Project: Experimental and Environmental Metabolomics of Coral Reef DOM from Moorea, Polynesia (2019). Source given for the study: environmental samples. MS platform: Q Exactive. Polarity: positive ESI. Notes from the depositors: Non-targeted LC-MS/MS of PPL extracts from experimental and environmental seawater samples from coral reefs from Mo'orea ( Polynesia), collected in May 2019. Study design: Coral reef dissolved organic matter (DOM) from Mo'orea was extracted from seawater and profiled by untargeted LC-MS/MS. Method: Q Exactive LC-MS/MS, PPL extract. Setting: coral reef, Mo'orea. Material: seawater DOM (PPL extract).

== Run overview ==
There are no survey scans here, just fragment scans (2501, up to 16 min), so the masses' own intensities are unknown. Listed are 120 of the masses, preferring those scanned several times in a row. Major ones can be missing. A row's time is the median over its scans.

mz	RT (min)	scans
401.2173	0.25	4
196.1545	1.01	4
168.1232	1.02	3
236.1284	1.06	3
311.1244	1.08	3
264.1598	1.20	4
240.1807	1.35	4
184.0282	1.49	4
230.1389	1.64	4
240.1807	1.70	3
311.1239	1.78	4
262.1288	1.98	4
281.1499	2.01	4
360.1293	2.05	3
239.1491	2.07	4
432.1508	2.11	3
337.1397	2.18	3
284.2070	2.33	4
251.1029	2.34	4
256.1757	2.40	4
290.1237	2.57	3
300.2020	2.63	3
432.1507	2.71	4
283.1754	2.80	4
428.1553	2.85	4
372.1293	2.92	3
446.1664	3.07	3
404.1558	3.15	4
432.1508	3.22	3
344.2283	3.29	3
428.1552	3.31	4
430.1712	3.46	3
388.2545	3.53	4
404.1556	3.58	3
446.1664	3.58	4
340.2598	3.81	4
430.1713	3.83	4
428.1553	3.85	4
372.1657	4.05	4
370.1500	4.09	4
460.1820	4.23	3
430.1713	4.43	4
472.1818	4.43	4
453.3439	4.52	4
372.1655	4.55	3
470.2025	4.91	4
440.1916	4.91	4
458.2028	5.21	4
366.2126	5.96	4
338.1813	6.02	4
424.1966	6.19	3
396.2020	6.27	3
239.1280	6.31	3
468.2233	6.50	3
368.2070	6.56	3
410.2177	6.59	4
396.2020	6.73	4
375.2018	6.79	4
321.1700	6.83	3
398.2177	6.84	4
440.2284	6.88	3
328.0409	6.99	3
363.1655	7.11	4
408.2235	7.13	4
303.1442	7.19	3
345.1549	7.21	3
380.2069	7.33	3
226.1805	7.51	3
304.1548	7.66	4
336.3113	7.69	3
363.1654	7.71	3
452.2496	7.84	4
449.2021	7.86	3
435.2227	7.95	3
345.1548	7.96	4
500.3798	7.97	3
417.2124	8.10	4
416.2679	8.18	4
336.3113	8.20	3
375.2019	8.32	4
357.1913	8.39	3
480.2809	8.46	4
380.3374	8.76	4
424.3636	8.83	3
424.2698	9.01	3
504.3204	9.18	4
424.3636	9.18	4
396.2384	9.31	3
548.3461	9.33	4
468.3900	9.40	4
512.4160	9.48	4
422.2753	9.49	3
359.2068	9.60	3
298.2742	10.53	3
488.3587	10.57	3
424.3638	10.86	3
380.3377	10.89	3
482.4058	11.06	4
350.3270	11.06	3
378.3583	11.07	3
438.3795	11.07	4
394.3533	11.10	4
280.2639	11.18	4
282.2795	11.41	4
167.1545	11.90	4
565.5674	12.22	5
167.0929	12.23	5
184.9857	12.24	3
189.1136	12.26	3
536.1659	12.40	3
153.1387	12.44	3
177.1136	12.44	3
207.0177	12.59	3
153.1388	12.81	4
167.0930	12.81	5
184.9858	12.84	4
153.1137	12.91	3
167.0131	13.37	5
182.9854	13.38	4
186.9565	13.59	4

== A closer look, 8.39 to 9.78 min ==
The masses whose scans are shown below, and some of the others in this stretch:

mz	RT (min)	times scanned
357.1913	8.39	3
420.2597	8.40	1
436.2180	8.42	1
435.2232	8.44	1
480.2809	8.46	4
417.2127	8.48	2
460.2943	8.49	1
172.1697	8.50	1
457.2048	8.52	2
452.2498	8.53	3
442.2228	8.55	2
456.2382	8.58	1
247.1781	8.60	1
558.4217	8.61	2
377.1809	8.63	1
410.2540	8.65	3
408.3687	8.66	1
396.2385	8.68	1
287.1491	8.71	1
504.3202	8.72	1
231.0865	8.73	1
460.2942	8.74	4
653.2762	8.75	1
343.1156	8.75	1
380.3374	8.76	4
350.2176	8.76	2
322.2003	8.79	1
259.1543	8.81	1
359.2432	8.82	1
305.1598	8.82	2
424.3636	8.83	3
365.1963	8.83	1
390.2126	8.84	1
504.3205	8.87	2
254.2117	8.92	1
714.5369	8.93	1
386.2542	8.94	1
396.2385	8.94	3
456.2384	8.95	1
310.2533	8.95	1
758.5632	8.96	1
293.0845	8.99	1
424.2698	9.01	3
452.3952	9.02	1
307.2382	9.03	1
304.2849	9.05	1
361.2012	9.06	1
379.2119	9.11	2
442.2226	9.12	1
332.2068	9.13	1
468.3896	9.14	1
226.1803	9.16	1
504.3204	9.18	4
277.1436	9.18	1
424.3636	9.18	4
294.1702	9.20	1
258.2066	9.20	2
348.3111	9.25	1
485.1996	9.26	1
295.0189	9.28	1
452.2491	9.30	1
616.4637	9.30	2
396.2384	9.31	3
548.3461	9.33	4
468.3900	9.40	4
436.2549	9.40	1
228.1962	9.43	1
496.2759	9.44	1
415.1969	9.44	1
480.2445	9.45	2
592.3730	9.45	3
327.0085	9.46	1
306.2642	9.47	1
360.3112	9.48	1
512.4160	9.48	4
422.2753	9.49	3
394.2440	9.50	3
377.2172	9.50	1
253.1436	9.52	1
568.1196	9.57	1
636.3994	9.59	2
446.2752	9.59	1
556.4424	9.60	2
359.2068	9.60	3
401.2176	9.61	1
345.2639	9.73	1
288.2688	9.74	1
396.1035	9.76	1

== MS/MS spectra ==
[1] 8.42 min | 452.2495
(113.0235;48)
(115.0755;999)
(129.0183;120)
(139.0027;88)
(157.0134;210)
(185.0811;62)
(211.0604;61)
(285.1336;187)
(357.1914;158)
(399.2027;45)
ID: C20H38NO10+; most likely C20H34O10 as [M+NH4]+. No structure assigned.
Peak formulas, by exact mass:
399.2027 = C20H31O8+ loss of 2 H2O + NH3
357.1914 = C18H29O7+
211.0604 = C10H11O5+
185.0811 = C9H13O4+
157.0134 = C6H5O5+
129.0183 = C5H5O4+
115.0755 = C6H11O2+
113.0235 = C5H5O3+

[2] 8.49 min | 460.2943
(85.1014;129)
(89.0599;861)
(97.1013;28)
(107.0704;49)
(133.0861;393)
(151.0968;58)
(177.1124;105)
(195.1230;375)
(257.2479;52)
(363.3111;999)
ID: Likely CCCCCCCCCCCCOCCOCCOCCOCCOS(=O)(=O)O or a close isomer (C20H42O8S, [M+NH4]+).
Peak formulas, by exact mass:
363.3111 = C20H43O5+ loss of H3NO3S
257.2479 = C16H33O2+
195.1230 = C8H19O5+
177.1124 = C8H17O4+
151.0968 = C6H15O4+
133.0861 = C6H13O3+
107.0704 = C4H11O3+
89.0599 = C4H9O2+
85.1014 = C6H13+

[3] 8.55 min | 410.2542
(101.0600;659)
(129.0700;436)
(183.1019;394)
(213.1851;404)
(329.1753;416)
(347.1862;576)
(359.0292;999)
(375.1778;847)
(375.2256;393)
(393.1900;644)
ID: Ion formula probably C22H36NO6+.
Peak formulas, by exact mass:
347.1862 = C20H27O5+
329.1753 = C20H25O4+
213.1851 = C13H25O2+
183.1019 = C10H15O3+
129.0700 = C10H9+
101.0600 = C5H9O2+

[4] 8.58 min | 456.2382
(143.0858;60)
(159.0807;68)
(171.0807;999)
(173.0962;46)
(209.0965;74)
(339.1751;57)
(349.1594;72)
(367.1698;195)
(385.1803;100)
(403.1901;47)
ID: C26H34NO6+; most likely C26H30O6 as [M+NH4]+. No structure assigned.
Peak formulas, by exact mass:
403.1901 = C26H27O4+ loss of 2 H2O + NH3
385.1803 = C26H25O3+
367.1698 = C26H23O2+
339.1751 = C25H23O+
209.0965 = C15H13O+
173.0962 = C12H13O+
171.0807 = C12H11O+
159.0807 = C11H11O+
143.0858 = C11H11+

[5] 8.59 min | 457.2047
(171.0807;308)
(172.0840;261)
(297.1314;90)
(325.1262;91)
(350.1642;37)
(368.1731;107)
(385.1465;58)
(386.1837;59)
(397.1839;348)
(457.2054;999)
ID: Comes out with scan 1, and together they fit one molecule, C20H34O10, as [M+NH4]+ there and [M+Na]+ here. The ion is then C20H34NaO10+.
Peak formulas, by exact mass:
457.2054 = precursor
397.1839 = C18H30NaO8+ loss of C2H4O2
385.1465 = C16H26NaO9+ loss of C4H8O
325.1262 = C14H22NaO7+
297.1314 = C13H22NaO6+
171.0807 = C12H11O+

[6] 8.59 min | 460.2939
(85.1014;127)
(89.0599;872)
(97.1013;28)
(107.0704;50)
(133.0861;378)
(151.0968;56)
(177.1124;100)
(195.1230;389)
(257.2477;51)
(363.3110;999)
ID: Likely CCCCCCCCCCCCOCCOCCOCCOCCOS(=O)(=O)O or a close isomer (C20H42O8S, [M+NH4]+).
Peak formulas, by exact mass:
363.3110 = C20H43O5+ loss of H3NO3S
257.2477 = C16H33O2+
195.1230 = C8H19O5+
177.1124 = C8H17O4+
151.0968 = C6H15O4+
133.0861 = C6H13O3+
107.0704 = C4H11O3+
89.0599 = C4H9O2+
85.1014 = C6H13+

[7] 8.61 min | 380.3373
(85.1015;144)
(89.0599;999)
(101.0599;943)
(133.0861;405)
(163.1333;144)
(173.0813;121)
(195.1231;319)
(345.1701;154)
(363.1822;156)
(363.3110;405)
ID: Likely 3,6,9,12-Tetraoxatetracosan-1-ol, CCCCCCCCCCCCOCCOCCOCCOCCO or a close isomer (C20H42O5, [M+NH4]+).
Peak formulas, by exact mass:
363.3110 = C20H43O5+ loss of NH3
195.1231 = C8H19O5+
163.1333 = C8H19O3+
101.0599 = C5H9O2+
85.1015 = C6H13+
Chance of each structure for C20H42O5 [M+NH4]+:
3,6,9,12-Tetraoxatetracosan-1-ol, CCCCCCCCCCCCOCCOCCOCCOCCO 0.34
other 0.66

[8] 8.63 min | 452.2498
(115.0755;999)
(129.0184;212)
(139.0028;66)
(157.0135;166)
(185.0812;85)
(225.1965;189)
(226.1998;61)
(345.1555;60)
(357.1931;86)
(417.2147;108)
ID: C20H38NO10+; most likely C20H34O10 as [M+NH4]+. No structure assigned. Likely class: Carboxylic acids and derivatives.
Peak formulas, by exact mass:
185.0812 = C9H13O4+
157.0135 = C6H5O5+
129.0184 = C5H5O4+
115.0755 = C6H11O2+

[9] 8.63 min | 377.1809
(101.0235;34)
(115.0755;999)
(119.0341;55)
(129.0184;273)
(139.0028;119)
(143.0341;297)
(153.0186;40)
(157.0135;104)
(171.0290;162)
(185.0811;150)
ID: Composition C17H29O9+; not identified further.
Peak formulas, by exact mass:
185.0811 = C9H13O4+
171.0290 = C7H7O5+
157.0135 = C6H5O5+
153.0186 = C7H5O4+
143.0341 = C6H7O4+
129.0184 = C5H5O4+
119.0341 = C4H7O4+
115.0755 = C6H11O2+

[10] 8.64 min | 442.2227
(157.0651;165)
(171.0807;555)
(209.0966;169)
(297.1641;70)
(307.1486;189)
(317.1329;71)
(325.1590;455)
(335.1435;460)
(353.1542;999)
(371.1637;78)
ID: C25H32NO6+; most likely C25H28O6 as [M+NH4]+. No structure assigned.
Peak formulas, by exact mass:
371.1637 = C25H23O3+
353.1542 = C25H21O2+
325.1590 = C24H21O+
307.1486 = C24H19+
297.1641 = C23H21+
209.0966 = C15H13O+
171.0807 = C12H11O+
157.0651 = C11H9O+

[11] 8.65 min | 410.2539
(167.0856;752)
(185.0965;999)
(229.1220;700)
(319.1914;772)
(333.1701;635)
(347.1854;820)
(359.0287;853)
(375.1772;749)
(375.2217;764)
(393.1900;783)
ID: C22H36NO6+; most likely C22H32O6 as [M+NH4]+. No structure assigned.
Peak formulas, by exact mass:
347.1854 = C20H27O5+
333.1701 = C19H25O5+
319.1914 = C19H27O4+ loss of C3H9NO2
185.0965 = C13H13O+
167.0856 = C13H11+

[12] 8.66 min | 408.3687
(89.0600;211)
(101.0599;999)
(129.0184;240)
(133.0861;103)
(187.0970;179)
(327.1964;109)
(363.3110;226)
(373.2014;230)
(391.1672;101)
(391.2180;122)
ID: Ion formula probably C22H50NO5+. The call may need more than this one scan.
Peak formulas, by exact mass:
363.3110 = C20H43O5+ loss of C2H7N
101.0599 = C5H9O2+
Chance of each structure for C22H46O5 [M+NH4]+:
2-[2-[2-(2-tetradecoxyethoxy)ethoxy]ethoxy]ethanol, CCCCCCCCCCCCCCOCCOCCOCCOCCO 0.18
other 0.82

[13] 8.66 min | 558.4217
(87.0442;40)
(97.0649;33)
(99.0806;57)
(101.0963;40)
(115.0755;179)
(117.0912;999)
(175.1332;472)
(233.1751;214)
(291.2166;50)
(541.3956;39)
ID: Tentatively PPG (9), CC(O)COC(C)COC(C)COC(C)COC(C)COC(C)COC(C)COC(C)COC(C)CO (C27H56O10, [M+NH4]+).
Peak formulas, by exact mass:
291.2166 = C15H31O5+
233.1751 = C12H25O4+
175.1332 = C9H19O3+
117.0912 = C6H13O2+
115.0755 = C6H11O2+
101.0963 = C6H13O+
99.0806 = C6H11O+
Chance of each structure for C27H56O10 [M+NH4]+:
PPG (9), CC(O)COC(C)COC(C)COC(C)COC(C)COC(C)COC(C)COC(C)COC(C)CO 0.67
other 0.33

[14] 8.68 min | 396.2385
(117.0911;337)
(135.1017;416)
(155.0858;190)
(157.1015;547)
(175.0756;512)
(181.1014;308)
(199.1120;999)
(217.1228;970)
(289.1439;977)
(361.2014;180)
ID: C21H34NO6+; most likely C21H30O6 as [M+NH4]+. No structure assigned.
Peak formulas, by exact mass:
361.2014 = C21H29O5+ loss of H2O + NH3
217.1228 = C14H17O2+
199.1120 = C14H15O+
181.1014 = C14H13+
175.0756 = C11H11O2+
157.1015 = C12H13+
155.0858 = C12H11+
135.1017 = C6H15O3+
117.0911 = C6H13O2+

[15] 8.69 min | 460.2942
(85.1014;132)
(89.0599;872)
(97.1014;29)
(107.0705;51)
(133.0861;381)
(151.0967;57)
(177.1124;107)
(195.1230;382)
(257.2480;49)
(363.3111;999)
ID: Likely CCCCCCCCCCCCOCCOCCOCCOCCOS(=O)(=O)O or a close isomer (C20H42O8S, [M+NH4]+).
Peak formulas, by exact mass:
363.3111 = C20H43O5+ loss of H3NO3S
257.2480 = C16H33O2+
195.1230 = C8H19O5+
177.1124 = C8H17O4+
151.0967 = C6H15O4+
133.0861 = C6H13O3+
107.0705 = C4H11O3+
89.0599 = C4H9O2+
85.1014 = C6H13+

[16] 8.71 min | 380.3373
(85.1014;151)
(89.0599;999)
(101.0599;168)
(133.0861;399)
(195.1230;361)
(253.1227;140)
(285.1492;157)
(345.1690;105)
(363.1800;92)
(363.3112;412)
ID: Likely 3,6,9,12-Tetraoxatetracosan-1-ol, CCCCCCCCCCCCOCCOCCOCCOCCO or a close isomer (C20H42O5, [M+NH4]+). Likely class: Organooxygen compounds.
Peak formulas, by exact mass:
363.3112 = C20H43O5+ loss of NH3
195.1230 = C8H19O5+
101.0599 = C5H9O2+
85.1014 = C6H13+
Chance of each structure for C20H42O5 [M+NH4]+:
3,6,9,12-Tetraoxatetracosan-1-ol, CCCCCCCCCCCCOCCOCCOCCOCCO 0.36
other 0.64

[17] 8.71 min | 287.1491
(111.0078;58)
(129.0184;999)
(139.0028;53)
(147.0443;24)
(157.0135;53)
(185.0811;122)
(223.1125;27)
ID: Ion formula probably C14H23O6+.
Peak formulas, by exact mass:
185.0811 = C9H13O4+
157.0135 = C6H5O5+
129.0184 = C5H5O4+
111.0078 = C5H3O3+

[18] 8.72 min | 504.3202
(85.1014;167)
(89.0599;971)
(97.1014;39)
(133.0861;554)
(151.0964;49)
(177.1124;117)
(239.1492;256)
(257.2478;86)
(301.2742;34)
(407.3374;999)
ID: Likely C12-alkyl-5-ethoxy-sulfate, CCCCCCCCCCCCOCCOCCOCCOCCOCCOS(=O)(=O)O or a close isomer (C22H46O9S, [M+NH4]+).
Peak formulas, by exact mass:
407.3374 = C22H47O6+ loss of H3NO3S
257.2478 = C16H33O2+
239.1492 = C10H23O6+
177.1124 = C8H17O4+
151.0964 = C6H15O4+
133.0861 = C6H13O3+
89.0599 = C4H9O2+
85.1014 = C6H13+

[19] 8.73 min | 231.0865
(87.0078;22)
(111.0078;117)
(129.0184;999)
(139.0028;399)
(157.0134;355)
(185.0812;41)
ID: Composition C10H15O6+; not identified further.
Peak formulas, by exact mass:
185.0812 = C9H13O4+ loss of CH2O2
157.0134 = C6H5O5+ loss of C4H10O
129.0184 = C5H5O4+
111.0078 = C5H3O3+

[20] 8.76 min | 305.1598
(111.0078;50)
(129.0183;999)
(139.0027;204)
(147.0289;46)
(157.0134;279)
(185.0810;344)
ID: Tentatively 5-butoxy-3-butoxycarbonyl-3-hydroxy-5-oxopentanoic acid, CCCCOC(=O)CC(O)(CC(=O)O)C(=O)OCCCC or a related isomer (C14H24O7, [M+H]+). Likely class: Carboxylic acids and derivatives.
Peak formulas, by exact mass:
185.0810 = C9H13O4+
157.0134 = C6H5O5+
147.0289 = C5H7O5+
129.0183 = C5H5O4+
111.0078 = C5H3O3+
Chance of each structure for C14H24O7 [M+H]+:
5-butoxy-3-butoxycarbonyl-3-hydroxy-5-oxopentanoic acid, CCCCOC(=O)CC(O)(CC(=O)O)C(=O)OCCCC 0.31
1,3-Dibutyl citrate, CCCCOC(=O)CC(O)(CC(=O)OCCCC)C(=O)O 0.22
CCCCOC(=O)CC(O)(CC(=O)OCC)C(=O)OCC 0.03
other 0.44

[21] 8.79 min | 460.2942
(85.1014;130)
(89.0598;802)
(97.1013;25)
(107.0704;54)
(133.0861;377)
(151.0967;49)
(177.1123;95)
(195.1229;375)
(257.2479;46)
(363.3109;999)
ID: Likely CCCCCCCCCCCCOCCOCCOCCOCCOS(=O)(=O)O or a close isomer (C20H42O8S, [M+NH4]+). Likely class: Organic sulfuric acids and derivatives.
Peak formulas, by exact mass:
363.3109 = C20H43O5+ loss of H3NO3S
257.2479 = C16H33O2+
195.1229 = C8H19O5+
177.1123 = C8H17O4+
151.0967 = C6H15O4+
133.0861 = C6H13O3+
107.0704 = C4H11O3+
89.0598 = C4H9O2+
85.1014 = C6H13+

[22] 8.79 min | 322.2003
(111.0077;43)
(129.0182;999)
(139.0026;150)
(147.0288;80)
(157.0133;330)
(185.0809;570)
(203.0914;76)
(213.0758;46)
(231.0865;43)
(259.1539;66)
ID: Ion formula probably C18H28NO4+. This scan alone may not settle the call.
Peak formulas, by exact mass:
185.0809 = C9H13O4+
129.0182 = C5H5O4+
111.0077 = C5H3O3+

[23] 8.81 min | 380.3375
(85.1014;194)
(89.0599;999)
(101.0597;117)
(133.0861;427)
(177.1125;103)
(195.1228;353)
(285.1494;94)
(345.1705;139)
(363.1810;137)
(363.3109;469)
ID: Likely 3,6,9,12-Tetraoxatetracosan-1-ol, CCCCCCCCCCCCOCCOCCOCCOCCO or a close isomer (C20H42O5, [M+NH4]+).
Peak formulas, by exact mass:
363.3109 = C20H43O5+ loss of NH3
195.1228 = C8H19O5+
101.0597 = C5H9O2+
85.1014 = C6H13+
Chance of each structure for C20H42O5 [M+NH4]+:
3,6,9,12-Tetraoxatetracosan-1-ol, CCCCCCCCCCCCOCCOCCOCCOCCO 0.36
other 0.64

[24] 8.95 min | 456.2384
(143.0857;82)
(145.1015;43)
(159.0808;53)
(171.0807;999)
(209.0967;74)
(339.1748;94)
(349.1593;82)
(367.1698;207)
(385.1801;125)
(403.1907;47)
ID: C26H34NO6+; most likely C26H30O6 as [M+NH4]+. No structure assigned.
Peak formulas, by exact mass:
403.1907 = C26H27O4+ loss of 2 H2O + NH3
385.1801 = C26H25O3+
367.1698 = C26H23O2+
339.1748 = C25H23O+
209.0967 = C15H13O+
171.0807 = C12H11O+
159.0808 = C11H11O+
145.1015 = C11H13+
143.0857 = C11H11+

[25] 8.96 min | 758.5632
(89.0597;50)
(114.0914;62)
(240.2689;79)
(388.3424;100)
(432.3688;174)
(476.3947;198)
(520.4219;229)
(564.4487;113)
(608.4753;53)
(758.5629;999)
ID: Ion formula probably C38H80NO13+.
Peak formulas, by exact mass:
758.5629 = precursor
608.4753 = C32H66NO9+
564.4487 = C30H62NO8+
520.4219 = C28H58NO7+
476.3947 = C26H54NO6+
432.3688 = C24H50NO5+
388.3424 = C22H46NO4+
240.2689 = C16H34N+
114.0914 = C6H12NO+
89.0597 = C4H9O2+
Chance of each structure for C38H79NO13 [M+H]+:
CCCCCCCCCCCCN(CCOCCOCCOCCOCCO)CCOCCOCCOCCOCCOCCOCCOCCO (in silico) 0.09
CCCCCCCCCCCCN(CCOCCOCCOCCOCCOCCO)CCOCCOCCOCCOCCOCCOCCO (in silico) 0.05
other 0.86

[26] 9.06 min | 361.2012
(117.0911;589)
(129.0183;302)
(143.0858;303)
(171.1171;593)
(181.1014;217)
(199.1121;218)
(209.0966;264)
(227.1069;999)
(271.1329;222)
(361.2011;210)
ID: Composition C21H29O5+; not identified further.
Peak formulas, by exact mass:
361.2011 = precursor
271.1329 = C17H19O3+ loss of C4H10O2
227.1069 = C15H15O2+
199.1121 = C14H15O+
181.1014 = C14H13+
171.1171 = C13H15+
143.0858 = C11H11+
129.0183 = C5H5O4+
117.0911 = C6H13O2+

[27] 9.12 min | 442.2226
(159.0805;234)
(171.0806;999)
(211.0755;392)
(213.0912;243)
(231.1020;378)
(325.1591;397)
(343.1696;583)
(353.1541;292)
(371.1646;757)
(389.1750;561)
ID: C25H32NO6+; most likely C25H28O6 as [M+NH4]+. No structure assigned.
Peak formulas, by exact mass:
389.1750 = C25H25O4+ loss of 2 H2O + NH3
371.1646 = C25H23O3+
353.1541 = C25H21O2+
343.1696 = C24H23O2+
325.1591 = C24H21O+
231.1020 = C14H15O3+
213.0912 = C14H13O2+
211.0755 = C14H11O2+
171.0806 = C12H11O+
159.0805 = C11H11O+

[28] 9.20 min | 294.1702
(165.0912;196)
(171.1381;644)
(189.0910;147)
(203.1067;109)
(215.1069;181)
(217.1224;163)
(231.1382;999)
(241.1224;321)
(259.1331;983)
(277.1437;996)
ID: C16H24NO4+; most likely C16H20O4 as [M+NH4]+. No structure assigned.
Peak formulas, by exact mass:
277.1437 = C16H21O4+ loss of NH3
259.1331 = C16H19O3+ loss of H2O + NH3
241.1224 = C16H17O2+ loss of 2 H2O + NH3
231.1382 = C15H19O2+ loss of CH5NO2
217.1224 = C14H17O2+ loss of C2H7NO2
215.1069 = C14H15O2+
203.1067 = C13H15O2+ loss of C3H9NO2
189.0910 = C12H13O2+
171.1381 = C10H19O2+
165.0912 = C10H13O2+
Chance of each structure for C16H20O4 [M+NH4]+:
CC1=C(C)C(=O)C(CCC2(C)CCC(=O)O2)=C(C)C1=O 0.24
CC(=CCC1=C(C)C(=O)C(C)=C(C)C1=O)CCC(=O)O 0.16
other 0.60

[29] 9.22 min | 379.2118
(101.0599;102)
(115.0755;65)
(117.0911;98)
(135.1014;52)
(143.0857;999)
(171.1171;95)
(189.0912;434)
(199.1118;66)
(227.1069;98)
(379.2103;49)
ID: Composition C21H31O6+; not identified further.
Peak formulas, by exact mass:
379.2103 = precursor
199.1118 = C14H15O+
189.0912 = C12H13O2+
171.1171 = C13H15+
143.0857 = C11H11+
135.1014 = C6H15O3+
117.0911 = C6H13O2+
115.0755 = C6H11O2+
101.0599 = C5H9O2+

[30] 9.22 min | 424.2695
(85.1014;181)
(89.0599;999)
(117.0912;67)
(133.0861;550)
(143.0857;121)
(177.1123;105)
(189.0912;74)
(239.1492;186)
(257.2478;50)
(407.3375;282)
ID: C23H38NO6+; most likely C23H34O6 as [M+NH4]+. No structure assigned.
Peak formulas, by exact mass:
257.2478 = C16H33O2+
239.1492 = C10H23O6+
189.0912 = C12H13O2+
143.0857 = C11H11+
117.0912 = C6H13O2+
85.1014 = C6H13+

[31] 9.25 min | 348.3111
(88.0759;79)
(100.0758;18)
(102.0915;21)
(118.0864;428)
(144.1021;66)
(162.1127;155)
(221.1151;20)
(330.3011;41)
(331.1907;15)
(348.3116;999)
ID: Composition C19H42NO4+; not identified further.
Peak formulas, by exact mass:
348.3116 = precursor
330.3011 = C19H40NO3+ loss of H2O
162.1127 = C7H16NO3+
144.1021 = C7H14NO2+
118.0864 = C5H12NO2+
102.0915 = C5H12NO+
100.0758 = C5H10NO+
88.0759 = C4H10NO+

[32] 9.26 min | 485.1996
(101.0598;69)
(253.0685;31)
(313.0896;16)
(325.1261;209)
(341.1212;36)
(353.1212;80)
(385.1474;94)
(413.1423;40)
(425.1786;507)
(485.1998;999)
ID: C21H34NaO11+; most likely C21H34O11 as [M+Na]+. No structure assigned.
Peak formulas, by exact mass:
485.1998 = precursor
425.1786 = C19H30NaO9+ loss of C2H4O2
413.1423 = C17H26NaO10+ loss of C4H8O
385.1474 = C16H26NaO9+
353.1212 = C15H22NaO8+
341.1212 = C14H22NaO8+
325.1261 = C14H22NaO7+
253.0685 = C10H14NaO6+
101.0598 = C5H9O2+

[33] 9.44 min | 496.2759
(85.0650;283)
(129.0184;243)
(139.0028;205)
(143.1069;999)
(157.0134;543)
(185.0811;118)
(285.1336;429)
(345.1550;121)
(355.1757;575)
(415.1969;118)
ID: C22H42NO11+; most likely C22H38O11 as [M+NH4]+. No structure assigned.
Peak formulas, by exact mass:
415.1969 = C20H31O9+
185.0811 = C9H13O4+
157.0134 = C6H5O5+
143.1069 = C8H15O2+
129.0184 = C5H5O4+
85.0650 = C5H9O+

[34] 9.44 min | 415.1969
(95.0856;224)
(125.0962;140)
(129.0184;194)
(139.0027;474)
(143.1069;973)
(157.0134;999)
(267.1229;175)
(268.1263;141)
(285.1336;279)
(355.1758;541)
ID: Composition C20H31O9+; not identified further.
Peak formulas, by exact mass:
355.1758 = C18H27O7+ loss of C2H4O2
285.1336 = C14H21O6+
267.1229 = C14H19O5+
157.0134 = C6H5O5+
143.1069 = C8H15O2+
129.0184 = C5H5O4+
125.0962 = C8H13O+
95.0856 = C7H11+

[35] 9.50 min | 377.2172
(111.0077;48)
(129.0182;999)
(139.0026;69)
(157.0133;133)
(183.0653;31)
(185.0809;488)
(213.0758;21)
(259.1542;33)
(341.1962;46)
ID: C18H33O8+; most likely C18H32O8 as [M+H]+. No structure assigned. Likely class: Carboxylic acids and derivatives.
Peak formulas, by exact mass:
341.1962 = C18H29O6+ loss of 2 H2O
185.0809 = C9H13O4+
157.0133 = C6H5O5+
129.0182 = C5H5O4+
111.0077 = C5H3O3+

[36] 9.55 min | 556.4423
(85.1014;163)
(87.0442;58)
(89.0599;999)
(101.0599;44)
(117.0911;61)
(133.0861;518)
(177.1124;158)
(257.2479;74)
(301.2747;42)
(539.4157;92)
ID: Composition C28H62NO9+; not identified further.
Peak formulas, by exact mass:
539.4157 = C28H59O9+ loss of NH3
301.2747 = C18H37O3+
257.2479 = C16H33O2+
177.1124 = C8H17O4+
133.0861 = C6H13O3+
117.0911 = C6H13O2+
101.0599 = C5H9O2+
89.0599 = C4H9O2+
87.0442 = C4H7O2+
85.1014 = C6H13+

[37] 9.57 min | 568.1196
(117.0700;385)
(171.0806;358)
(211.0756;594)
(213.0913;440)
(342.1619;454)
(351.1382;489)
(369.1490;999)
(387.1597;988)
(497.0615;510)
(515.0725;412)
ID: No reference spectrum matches. Candidate ion formulas, none certain: C22H28NNaO13P+, score 0.12. By mass alone: 117.0700 C9H9+.

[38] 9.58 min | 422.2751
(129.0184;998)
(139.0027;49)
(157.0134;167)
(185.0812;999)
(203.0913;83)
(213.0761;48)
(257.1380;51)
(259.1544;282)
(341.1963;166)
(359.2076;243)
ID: C20H40NO8+; most likely C20H36O8 as [M+NH4]+. No structure assigned.
Peak formulas, by exact mass:
359.2076 = C18H31O7+
341.1963 = C18H29O6+
259.1544 = C13H23O5+
213.0761 = C10H13O5+
203.0913 = C9H15O5+
185.0812 = C9H13O4+
157.0134 = C6H5O5+
129.0184 = C5H5O4+

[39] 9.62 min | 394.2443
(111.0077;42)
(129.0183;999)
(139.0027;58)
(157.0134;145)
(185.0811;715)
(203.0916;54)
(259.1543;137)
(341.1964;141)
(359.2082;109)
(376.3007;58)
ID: Appears at about the same time as scan 35, and together they fit one molecule, C18H32O8, as [M+H]+ there and [M+NH4]+ here. That would make the ion C18H36NO8+.
Peak formulas, by exact mass:
359.2082 = C18H31O7+ loss of H2O + NH3
341.1964 = C18H29O6+ loss of 2 H2O + NH3
259.1543 = C13H23O5+
203.0916 = C9H15O5+
185.0811 = C9H13O4+
157.0134 = C6H5O5+
129.0183 = C5H5O4+
111.0077 = C5H3O3+

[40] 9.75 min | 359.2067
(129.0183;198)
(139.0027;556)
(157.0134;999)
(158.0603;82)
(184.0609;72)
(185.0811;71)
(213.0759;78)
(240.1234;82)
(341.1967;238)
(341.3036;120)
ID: Composition C18H31O7+; not identified further.
Peak formulas, by exact mass:
341.1967 = C18H29O6+ loss of H2O
213.0759 = C10H13O5+
185.0811 = C9H13O4+
157.0134 = C6H5O5+
129.0183 = C5H5O4+

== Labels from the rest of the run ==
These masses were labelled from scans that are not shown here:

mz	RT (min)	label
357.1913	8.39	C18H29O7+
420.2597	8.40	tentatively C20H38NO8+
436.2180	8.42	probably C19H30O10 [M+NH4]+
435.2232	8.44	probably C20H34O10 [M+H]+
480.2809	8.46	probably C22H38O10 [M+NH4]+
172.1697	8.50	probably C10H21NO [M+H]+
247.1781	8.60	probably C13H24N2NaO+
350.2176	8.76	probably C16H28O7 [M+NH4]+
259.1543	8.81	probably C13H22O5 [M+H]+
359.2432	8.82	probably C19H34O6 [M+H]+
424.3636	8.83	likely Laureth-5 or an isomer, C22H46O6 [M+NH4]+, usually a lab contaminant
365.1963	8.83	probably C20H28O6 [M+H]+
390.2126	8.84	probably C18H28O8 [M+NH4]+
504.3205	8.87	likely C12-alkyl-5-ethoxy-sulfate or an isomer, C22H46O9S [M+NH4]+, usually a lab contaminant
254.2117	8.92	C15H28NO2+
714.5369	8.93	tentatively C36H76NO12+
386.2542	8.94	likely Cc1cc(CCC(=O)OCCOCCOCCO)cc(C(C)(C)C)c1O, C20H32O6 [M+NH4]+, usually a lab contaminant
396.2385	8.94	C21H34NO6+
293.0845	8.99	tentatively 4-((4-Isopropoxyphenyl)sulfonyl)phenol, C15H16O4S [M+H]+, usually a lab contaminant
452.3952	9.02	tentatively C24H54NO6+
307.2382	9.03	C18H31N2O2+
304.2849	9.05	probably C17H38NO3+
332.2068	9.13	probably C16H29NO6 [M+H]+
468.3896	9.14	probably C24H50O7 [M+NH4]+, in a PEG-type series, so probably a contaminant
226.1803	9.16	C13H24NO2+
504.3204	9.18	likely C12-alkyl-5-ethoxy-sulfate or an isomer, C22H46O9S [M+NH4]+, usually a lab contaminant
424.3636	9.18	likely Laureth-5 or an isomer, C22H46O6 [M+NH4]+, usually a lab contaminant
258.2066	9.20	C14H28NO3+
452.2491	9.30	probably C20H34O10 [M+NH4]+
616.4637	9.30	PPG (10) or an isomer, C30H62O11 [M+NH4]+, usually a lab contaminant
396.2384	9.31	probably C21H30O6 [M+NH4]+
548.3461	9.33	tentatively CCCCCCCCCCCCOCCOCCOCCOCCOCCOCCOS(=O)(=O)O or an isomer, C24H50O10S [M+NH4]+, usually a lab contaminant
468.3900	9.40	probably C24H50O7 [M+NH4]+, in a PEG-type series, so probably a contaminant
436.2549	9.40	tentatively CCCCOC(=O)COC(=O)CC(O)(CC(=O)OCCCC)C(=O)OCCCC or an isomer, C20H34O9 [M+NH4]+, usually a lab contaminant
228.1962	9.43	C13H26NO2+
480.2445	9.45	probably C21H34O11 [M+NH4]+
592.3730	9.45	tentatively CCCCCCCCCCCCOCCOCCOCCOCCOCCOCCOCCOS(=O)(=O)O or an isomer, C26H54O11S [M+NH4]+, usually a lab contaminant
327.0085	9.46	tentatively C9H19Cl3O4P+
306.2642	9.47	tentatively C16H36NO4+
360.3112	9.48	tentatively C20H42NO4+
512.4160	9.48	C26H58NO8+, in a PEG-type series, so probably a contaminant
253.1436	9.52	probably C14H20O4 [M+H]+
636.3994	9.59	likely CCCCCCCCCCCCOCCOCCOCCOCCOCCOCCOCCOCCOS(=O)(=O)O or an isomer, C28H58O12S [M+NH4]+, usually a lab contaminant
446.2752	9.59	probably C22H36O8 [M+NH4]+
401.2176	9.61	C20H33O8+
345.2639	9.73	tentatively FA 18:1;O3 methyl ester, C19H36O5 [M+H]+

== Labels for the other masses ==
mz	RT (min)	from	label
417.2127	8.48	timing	probably [M+H-H2O]+ of the molecule that gives 452.2498 (C20H34O10)
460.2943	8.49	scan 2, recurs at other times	likely CCCCCCCCCCCCOCCOCCOCCOCCOS(=O)(=O)O or an isomer, C20H42O8S [M+NH4]+, usually a lab contaminant (perhaps background, or a peak's tail)
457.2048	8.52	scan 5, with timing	probably [M+Na]+ of the molecule that gives 452.2498 (C20H34O10)
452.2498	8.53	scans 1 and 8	probably C20H34O10 [M+NH4]+
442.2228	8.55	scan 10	probably C25H28O6 [M+NH4]+
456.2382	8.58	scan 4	probably C26H30O6 [M+NH4]+
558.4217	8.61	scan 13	tentatively PPG (9), C27H56O10 [M+NH4]+, usually a lab contaminant
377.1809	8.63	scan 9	C17H29O9+
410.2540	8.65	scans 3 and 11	probably C22H32O6 [M+NH4]+
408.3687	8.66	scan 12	tentatively C22H50NO5+
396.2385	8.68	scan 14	probably C21H30O6 [M+NH4]+
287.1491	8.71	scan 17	tentatively C14H23O6+
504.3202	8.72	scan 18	likely C12-alkyl-5-ethoxy-sulfate or an isomer, C22H46O9S [M+NH4]+, usually a lab contaminant
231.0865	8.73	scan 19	C10H15O6+
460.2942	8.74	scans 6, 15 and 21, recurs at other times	likely CCCCCCCCCCCCOCCOCCOCCOCCOS(=O)(=O)O or an isomer, C20H42O8S [M+NH4]+, usually a lab contaminant (perhaps background, or a peak's tail)
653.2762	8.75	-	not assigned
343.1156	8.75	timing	probably [M+K]+ of the molecule that gives 305.1598 (C14H24O7)
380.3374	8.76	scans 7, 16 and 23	likely 3,6,9,12-Tetraoxatetracosan-1-ol or an isomer, C20H42O5 [M+NH4]+, usually a lab contaminant
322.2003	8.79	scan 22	tentatively C18H28NO4+
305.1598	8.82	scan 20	tentatively 5-butoxy-3-butoxycarbonyl-3-hydroxy-5-oxopentanoic acid or an isomer, C14H24O7 [M+H]+
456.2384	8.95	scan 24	probably C26H30O6 [M+NH4]+
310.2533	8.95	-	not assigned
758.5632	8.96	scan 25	tentatively C38H80NO13+
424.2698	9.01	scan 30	probably C23H34O6 [M+NH4]+
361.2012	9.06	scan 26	C21H29O5+
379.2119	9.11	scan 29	C21H31O6+
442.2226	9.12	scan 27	probably C25H28O6 [M+NH4]+
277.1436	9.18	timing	probably [M+H]+ of the molecule that gives 294.1702 (C16H20O4)
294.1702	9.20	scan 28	probably C16H20O4 [M+NH4]+
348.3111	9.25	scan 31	C19H42NO4+
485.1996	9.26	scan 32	probably C21H34O11 [M+Na]+
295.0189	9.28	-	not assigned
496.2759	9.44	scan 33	probably C22H38O11 [M+NH4]+
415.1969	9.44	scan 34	C20H31O9+
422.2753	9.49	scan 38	probably C20H36O8 [M+NH4]+
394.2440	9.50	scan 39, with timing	probably [M+NH4]+ of the molecule that gives 377.2172 (C18H32O8)
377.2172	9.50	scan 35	probably C18H32O8 [M+H]+
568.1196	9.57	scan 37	not assigned
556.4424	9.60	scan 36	C28H62NO9+, in a PEG-type series, so probably a contaminant
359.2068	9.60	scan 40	C18H31O7+
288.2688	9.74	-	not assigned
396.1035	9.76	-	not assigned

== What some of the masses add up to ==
- At 8.53 min, 3 masses probably come from one molecule, C20H34O10: 452.2498 [M+NH4]+, 457.2048 [M+Na]+ and 417.2127 [M+H-H2O]+.
- At 8.82 min, 2 masses probably come from one molecule, tentatively 5-butoxy-3-butoxycarbonyl-3-hydroxy-5-oxopentanoic acid or an isomer (C14H24O7): 305.1598 [M+H]+ and 343.1156 [M+K]+.
- At 9.20 min, 2 masses probably come from one molecule, C16H20O4: 294.1702 [M+NH4]+ and 277.1436 [M+H]+.
- At 9.50 min, 2 masses probably come from one molecule, C18H32O8: 377.2172 [M+H]+ and 394.2440 [M+NH4]+.